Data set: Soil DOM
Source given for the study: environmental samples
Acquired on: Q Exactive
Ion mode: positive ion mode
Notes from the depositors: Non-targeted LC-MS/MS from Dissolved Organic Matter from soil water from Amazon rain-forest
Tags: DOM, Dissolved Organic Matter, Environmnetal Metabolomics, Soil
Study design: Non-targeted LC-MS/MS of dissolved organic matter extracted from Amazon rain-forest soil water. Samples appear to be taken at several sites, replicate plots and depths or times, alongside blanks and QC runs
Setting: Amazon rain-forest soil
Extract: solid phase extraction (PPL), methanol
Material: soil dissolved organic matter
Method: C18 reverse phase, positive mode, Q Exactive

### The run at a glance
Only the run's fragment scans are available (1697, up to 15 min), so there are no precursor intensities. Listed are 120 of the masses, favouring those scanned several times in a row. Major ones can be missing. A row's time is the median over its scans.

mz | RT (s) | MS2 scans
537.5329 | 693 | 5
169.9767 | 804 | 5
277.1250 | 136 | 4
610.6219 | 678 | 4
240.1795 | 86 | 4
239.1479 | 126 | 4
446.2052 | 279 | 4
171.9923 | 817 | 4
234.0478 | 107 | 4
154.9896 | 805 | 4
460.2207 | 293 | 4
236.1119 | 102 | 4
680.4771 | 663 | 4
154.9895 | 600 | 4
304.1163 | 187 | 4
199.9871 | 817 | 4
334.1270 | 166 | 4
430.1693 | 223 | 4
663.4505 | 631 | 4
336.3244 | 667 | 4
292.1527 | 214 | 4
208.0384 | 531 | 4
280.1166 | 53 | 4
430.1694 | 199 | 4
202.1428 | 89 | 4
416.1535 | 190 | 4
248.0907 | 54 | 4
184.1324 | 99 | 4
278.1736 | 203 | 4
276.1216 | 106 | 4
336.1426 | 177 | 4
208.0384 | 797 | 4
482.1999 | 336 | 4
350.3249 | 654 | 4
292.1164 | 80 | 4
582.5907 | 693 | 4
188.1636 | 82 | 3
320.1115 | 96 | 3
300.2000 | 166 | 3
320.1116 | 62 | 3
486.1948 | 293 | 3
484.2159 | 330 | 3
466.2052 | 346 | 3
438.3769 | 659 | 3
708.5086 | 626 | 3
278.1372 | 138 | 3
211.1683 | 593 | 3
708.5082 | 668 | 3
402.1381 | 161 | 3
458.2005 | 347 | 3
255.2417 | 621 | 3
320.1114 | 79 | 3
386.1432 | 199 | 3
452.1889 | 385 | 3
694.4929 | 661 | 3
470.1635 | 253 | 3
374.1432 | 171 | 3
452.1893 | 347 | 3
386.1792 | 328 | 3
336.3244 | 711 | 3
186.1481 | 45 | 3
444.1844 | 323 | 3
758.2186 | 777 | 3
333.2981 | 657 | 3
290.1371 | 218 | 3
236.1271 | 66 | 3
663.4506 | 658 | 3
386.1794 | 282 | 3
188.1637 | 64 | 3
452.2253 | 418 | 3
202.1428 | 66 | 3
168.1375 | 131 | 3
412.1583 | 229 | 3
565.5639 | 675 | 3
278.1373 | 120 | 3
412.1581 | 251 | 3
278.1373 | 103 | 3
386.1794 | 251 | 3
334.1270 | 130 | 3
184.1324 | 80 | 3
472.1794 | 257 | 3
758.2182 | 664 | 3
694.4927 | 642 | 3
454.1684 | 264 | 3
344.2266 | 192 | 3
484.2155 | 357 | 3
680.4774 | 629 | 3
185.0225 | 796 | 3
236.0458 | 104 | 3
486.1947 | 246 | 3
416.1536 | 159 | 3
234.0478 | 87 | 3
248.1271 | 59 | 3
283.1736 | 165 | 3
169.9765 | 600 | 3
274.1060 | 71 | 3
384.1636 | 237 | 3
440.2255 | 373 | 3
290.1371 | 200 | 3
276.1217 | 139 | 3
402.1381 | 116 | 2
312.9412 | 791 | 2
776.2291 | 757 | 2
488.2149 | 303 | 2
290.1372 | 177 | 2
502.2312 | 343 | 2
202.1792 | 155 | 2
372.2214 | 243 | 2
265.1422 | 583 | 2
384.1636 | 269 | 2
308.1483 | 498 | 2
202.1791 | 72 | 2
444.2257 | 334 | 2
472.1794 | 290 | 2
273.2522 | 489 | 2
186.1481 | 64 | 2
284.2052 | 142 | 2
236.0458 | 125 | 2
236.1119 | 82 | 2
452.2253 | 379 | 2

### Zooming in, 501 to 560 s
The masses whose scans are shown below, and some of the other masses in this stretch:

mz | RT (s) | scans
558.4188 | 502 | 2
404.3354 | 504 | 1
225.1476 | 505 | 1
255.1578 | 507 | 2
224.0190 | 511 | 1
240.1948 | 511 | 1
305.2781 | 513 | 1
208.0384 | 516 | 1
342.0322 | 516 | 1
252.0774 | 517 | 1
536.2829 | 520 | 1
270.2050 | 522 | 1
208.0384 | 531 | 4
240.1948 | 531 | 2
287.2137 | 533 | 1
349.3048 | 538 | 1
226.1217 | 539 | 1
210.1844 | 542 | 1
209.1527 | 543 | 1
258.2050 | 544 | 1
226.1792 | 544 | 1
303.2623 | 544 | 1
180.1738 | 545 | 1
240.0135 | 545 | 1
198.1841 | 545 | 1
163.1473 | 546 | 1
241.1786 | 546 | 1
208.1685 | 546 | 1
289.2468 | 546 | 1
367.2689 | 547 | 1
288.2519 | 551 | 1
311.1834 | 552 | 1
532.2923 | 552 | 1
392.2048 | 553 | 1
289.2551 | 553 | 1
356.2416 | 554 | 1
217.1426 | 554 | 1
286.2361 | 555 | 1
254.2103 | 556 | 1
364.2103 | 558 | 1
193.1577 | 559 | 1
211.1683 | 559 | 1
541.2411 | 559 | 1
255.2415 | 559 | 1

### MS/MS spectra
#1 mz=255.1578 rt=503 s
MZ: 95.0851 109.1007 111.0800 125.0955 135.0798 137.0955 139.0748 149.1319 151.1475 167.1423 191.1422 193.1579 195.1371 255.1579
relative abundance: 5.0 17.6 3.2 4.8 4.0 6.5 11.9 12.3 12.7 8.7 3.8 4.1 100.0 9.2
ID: Ion formula C14H23O4+; adduct and structure open.

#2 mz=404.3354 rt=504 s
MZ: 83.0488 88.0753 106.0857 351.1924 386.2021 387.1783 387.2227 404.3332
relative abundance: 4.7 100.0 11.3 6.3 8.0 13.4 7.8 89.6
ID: Likely formula C22H45NO5 ([M+H]+, ion C22H46NO5+). Class: Fatty Acyls. A better scan would help confirm this.
Structure candidates for C22H45NO5 [M+H]+, most likely first: CCCCCCCCC(O)C(O)CCCCCCCC(=O)N(CCO)CCO (in silico): 14%; not listed: 86%

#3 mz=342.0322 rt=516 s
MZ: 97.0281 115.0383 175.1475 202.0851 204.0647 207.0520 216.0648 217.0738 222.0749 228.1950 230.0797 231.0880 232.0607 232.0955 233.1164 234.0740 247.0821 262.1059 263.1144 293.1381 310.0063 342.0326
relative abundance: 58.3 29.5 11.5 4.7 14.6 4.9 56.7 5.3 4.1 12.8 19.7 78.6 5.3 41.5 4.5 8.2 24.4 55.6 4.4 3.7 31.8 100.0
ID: Mass differences fit CH4O to 310.0063. By mass alone: 115.0383 C5H7O3+, 97.0281 C5H5O2+. Candidate ion formulas, none certain: C14H17BrNO4+ 0.23. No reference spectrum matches.

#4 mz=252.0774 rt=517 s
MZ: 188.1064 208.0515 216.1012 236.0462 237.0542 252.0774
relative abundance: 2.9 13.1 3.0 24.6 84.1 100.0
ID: Likely formula C13H14ClNO2 ([M+H]+, ion C13H15ClNO2+).

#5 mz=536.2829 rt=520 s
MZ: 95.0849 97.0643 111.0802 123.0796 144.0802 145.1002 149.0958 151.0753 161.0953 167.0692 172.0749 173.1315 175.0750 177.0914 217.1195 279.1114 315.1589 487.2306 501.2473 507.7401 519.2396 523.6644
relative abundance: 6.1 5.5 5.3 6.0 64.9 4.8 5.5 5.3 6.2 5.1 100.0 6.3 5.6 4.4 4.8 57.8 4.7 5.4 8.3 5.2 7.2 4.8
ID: By mass alone: 173.1315 C13H17+, 144.0802 C10H10N+, 123.0796 C8H11O+, 97.0643 C6H9O+, 95.0849 C7H11+. No formula scored well. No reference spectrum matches.

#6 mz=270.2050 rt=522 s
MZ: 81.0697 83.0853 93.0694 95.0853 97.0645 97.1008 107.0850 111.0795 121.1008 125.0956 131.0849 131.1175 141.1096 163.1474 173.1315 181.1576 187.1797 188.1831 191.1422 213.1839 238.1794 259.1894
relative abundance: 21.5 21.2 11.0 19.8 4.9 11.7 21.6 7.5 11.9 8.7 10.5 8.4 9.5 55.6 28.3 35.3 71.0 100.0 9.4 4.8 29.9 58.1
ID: Mass differences fit CH4O to 238.1794. Tentative composition C15H28NO3+. Another ion of the same compound would help confirm this.

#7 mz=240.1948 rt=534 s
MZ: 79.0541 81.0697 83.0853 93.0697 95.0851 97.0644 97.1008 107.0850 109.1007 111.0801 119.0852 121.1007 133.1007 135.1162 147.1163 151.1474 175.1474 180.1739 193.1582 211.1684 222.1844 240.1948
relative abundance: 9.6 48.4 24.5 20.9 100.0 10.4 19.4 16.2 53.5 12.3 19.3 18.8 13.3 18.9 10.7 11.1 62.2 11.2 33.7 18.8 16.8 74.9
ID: Ion formula C14H26NO2+; adduct and structure open.

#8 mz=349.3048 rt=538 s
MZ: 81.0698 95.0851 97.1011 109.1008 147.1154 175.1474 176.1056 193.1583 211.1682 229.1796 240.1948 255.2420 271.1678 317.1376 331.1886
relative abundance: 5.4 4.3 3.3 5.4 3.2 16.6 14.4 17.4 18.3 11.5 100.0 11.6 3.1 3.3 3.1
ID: By mass alone: 109.1008 C8H13+, 81.0698 C6H9+. No formula scored well. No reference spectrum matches.

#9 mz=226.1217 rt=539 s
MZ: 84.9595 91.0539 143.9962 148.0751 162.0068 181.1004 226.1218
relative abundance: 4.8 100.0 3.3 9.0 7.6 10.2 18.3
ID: Ion formula C15H16NO+; adduct and structure open.

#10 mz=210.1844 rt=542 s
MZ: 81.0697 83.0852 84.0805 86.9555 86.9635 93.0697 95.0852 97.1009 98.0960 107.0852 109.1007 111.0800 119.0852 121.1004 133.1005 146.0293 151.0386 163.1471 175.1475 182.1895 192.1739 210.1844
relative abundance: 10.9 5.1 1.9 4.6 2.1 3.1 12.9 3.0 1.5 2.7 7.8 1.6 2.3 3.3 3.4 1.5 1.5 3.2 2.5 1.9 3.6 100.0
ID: Ion formula C13H24NO+; adduct and structure open.

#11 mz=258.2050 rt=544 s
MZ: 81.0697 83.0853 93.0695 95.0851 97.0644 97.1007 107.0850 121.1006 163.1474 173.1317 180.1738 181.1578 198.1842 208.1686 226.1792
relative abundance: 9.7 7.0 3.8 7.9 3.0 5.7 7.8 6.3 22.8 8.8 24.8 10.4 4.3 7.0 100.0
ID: Ion formula C14H28NO3+; adduct and structure open. Class: Fatty Acyls.

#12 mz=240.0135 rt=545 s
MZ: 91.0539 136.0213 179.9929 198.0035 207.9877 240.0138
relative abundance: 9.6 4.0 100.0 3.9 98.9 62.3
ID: Mass differences fit CH4O to 207.9877, C2H4O2 to 179.9929. [M+H]+ of C10H9NO2S2, probably methyl 2-(1,3-benzothiazol-2-ylsulfanyl)acetate, COC(=O)CSc1nc2ccccc2s1. Class: Benzothiazoles.
Structure candidates for C10H9NO2S2 [M+H]+, most likely first: methyl 2-(1,3-benzothiazol-2-ylsulfanyl)acetate, COC(=O)CSc1nc2ccccc2s1: 80%; not listed: 20%

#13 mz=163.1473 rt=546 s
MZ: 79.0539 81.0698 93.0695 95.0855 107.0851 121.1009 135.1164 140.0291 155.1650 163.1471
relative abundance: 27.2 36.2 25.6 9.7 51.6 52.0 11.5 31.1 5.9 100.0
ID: Ion formula C12H19+; adduct and structure open. May be an in-source fragment.

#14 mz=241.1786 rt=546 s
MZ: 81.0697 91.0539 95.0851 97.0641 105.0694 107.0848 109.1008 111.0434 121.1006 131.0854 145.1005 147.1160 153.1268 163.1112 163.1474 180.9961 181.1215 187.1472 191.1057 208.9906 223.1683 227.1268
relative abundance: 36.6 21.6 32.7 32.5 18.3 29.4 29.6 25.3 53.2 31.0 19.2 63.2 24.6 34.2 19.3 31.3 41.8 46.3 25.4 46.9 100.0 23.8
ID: Ion formula C14H25O3+; adduct and structure open.

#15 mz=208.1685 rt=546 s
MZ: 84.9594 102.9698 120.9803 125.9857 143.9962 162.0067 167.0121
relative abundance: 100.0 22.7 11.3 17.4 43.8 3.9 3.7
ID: Tentative composition C13H22NO+. Another ion of the same compound would help confirm this. Much of the strong signal is not assigned to this ion.

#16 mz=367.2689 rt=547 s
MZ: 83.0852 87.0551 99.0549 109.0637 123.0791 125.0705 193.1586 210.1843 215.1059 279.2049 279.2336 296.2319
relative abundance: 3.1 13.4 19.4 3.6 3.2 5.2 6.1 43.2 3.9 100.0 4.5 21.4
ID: By mass alone: 125.0705 C6H9N2O+, 99.0549 C4H7N2O+, 87.0551 C3H7N2O+. Candidate ion formulas, none certain: C19H35N4O3+ 0.62. The first would be C19H34N4O3 as [M+H]+. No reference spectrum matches.

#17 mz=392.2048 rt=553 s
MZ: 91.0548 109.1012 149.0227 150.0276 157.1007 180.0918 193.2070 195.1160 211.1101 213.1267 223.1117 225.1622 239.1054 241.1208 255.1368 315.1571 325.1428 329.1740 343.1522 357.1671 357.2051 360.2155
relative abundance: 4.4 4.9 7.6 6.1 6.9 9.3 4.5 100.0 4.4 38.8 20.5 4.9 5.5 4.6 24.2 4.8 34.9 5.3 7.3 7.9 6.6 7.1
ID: Likely formula C21H26O6 ([M+NH4]+, ion C21H30NO6+).

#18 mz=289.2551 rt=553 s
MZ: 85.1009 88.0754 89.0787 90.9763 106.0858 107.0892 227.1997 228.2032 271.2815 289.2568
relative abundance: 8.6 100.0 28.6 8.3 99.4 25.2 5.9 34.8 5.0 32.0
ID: [M+H]+ of C16H33NO3: Lauryl diethanolamide, CCCCCCCCCCCC(=O)N(CCO)CCO, or an isomer much like it. Class: Fatty Acyls. The selected precursor is its M+1 isotope peak.

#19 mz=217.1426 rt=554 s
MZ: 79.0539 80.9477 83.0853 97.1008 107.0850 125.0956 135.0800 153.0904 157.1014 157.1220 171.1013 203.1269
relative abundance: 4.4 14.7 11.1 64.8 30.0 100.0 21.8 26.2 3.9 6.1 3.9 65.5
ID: [M+H]+ of C11H20O4, probably Dimethyl azelate, COC(=O)CCCCCCCC(=O)OC. Class: Fatty Acyls.
Structure candidates for C11H20O4 [M+H]+, most likely first: Dimethyl azelate, COC(=O)CCCCCCCC(=O)OC: 71%; 10-Methoxy-10-oxodecanoic acid, COC(=O)CCCCCCCCC(=O)O: 4%; not listed: 25%

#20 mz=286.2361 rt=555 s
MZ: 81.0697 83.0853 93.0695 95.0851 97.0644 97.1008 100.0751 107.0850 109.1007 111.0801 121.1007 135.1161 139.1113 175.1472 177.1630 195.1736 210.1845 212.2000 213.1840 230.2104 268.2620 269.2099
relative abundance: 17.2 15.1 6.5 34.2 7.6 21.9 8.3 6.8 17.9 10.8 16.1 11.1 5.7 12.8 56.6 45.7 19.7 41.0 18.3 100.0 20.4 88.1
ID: Ion formula C16H32NO3+; adduct and structure open.

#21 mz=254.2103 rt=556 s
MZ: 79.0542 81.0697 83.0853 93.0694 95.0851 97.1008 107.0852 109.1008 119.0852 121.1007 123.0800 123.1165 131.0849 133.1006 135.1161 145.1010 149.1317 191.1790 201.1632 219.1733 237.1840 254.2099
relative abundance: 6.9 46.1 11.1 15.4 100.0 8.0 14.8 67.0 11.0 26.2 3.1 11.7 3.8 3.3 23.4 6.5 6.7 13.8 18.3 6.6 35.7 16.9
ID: Ion formula C15H28NO2+; adduct and structure open.

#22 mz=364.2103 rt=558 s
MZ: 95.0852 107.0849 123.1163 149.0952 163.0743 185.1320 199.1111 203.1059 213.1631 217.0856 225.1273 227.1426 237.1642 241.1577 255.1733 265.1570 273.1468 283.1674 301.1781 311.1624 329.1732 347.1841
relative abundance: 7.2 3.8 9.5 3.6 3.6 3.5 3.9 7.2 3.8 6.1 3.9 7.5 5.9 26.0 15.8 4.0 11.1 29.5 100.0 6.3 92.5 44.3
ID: Likely formula C20H26O5 ([M+NH4]+, ion C20H30NO5+).

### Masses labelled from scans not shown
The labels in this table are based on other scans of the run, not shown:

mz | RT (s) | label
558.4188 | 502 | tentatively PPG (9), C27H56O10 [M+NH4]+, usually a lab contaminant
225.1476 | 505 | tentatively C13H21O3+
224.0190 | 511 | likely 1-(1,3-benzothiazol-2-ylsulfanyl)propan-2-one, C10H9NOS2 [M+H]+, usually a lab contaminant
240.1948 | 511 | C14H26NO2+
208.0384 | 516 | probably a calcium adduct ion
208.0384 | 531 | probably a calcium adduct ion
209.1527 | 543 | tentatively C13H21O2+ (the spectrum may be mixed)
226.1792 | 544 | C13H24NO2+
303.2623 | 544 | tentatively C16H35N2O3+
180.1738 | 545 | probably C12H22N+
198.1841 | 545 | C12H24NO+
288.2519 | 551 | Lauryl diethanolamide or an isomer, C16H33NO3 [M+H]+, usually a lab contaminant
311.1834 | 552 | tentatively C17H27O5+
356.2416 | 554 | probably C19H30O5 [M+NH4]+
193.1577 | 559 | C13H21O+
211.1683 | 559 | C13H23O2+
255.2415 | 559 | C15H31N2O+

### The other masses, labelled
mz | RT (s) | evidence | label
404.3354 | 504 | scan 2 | probably C22H45NO5 [M+H]+
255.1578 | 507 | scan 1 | C14H23O4+
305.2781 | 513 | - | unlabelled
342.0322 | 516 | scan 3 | unlabelled
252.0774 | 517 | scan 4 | probably C13H14ClNO2 [M+H]+
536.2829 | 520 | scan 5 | unlabelled
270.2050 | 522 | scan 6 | tentatively C15H28NO3+
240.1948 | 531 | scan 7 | C14H26NO2+
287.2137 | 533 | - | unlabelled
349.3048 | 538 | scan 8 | unlabelled
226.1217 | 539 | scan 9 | C15H16NO+
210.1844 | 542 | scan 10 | C13H24NO+
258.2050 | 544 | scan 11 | C14H28NO3+
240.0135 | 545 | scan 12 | likely methyl 2-(1,3-benzothiazol-2-ylsulfanyl)acetate, C10H9NO2S2 [M+H]+, usually a lab contaminant
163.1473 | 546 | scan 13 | C12H19+
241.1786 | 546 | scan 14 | C14H25O3+
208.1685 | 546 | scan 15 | tentatively C13H22NO+ (the spectrum may be mixed)
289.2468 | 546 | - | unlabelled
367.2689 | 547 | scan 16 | unlabelled
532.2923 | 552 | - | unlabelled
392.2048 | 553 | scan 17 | probably C21H26O6 [M+NH4]+
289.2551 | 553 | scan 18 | perhaps an isotope peak of C16H34NO3+
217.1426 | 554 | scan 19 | likely Dimethyl azelate, C11H20O4 [M+H]+
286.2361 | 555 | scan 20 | C16H32NO3+
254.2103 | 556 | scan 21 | C15H28NO2+
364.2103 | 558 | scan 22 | probably C20H26O5 [M+NH4]+
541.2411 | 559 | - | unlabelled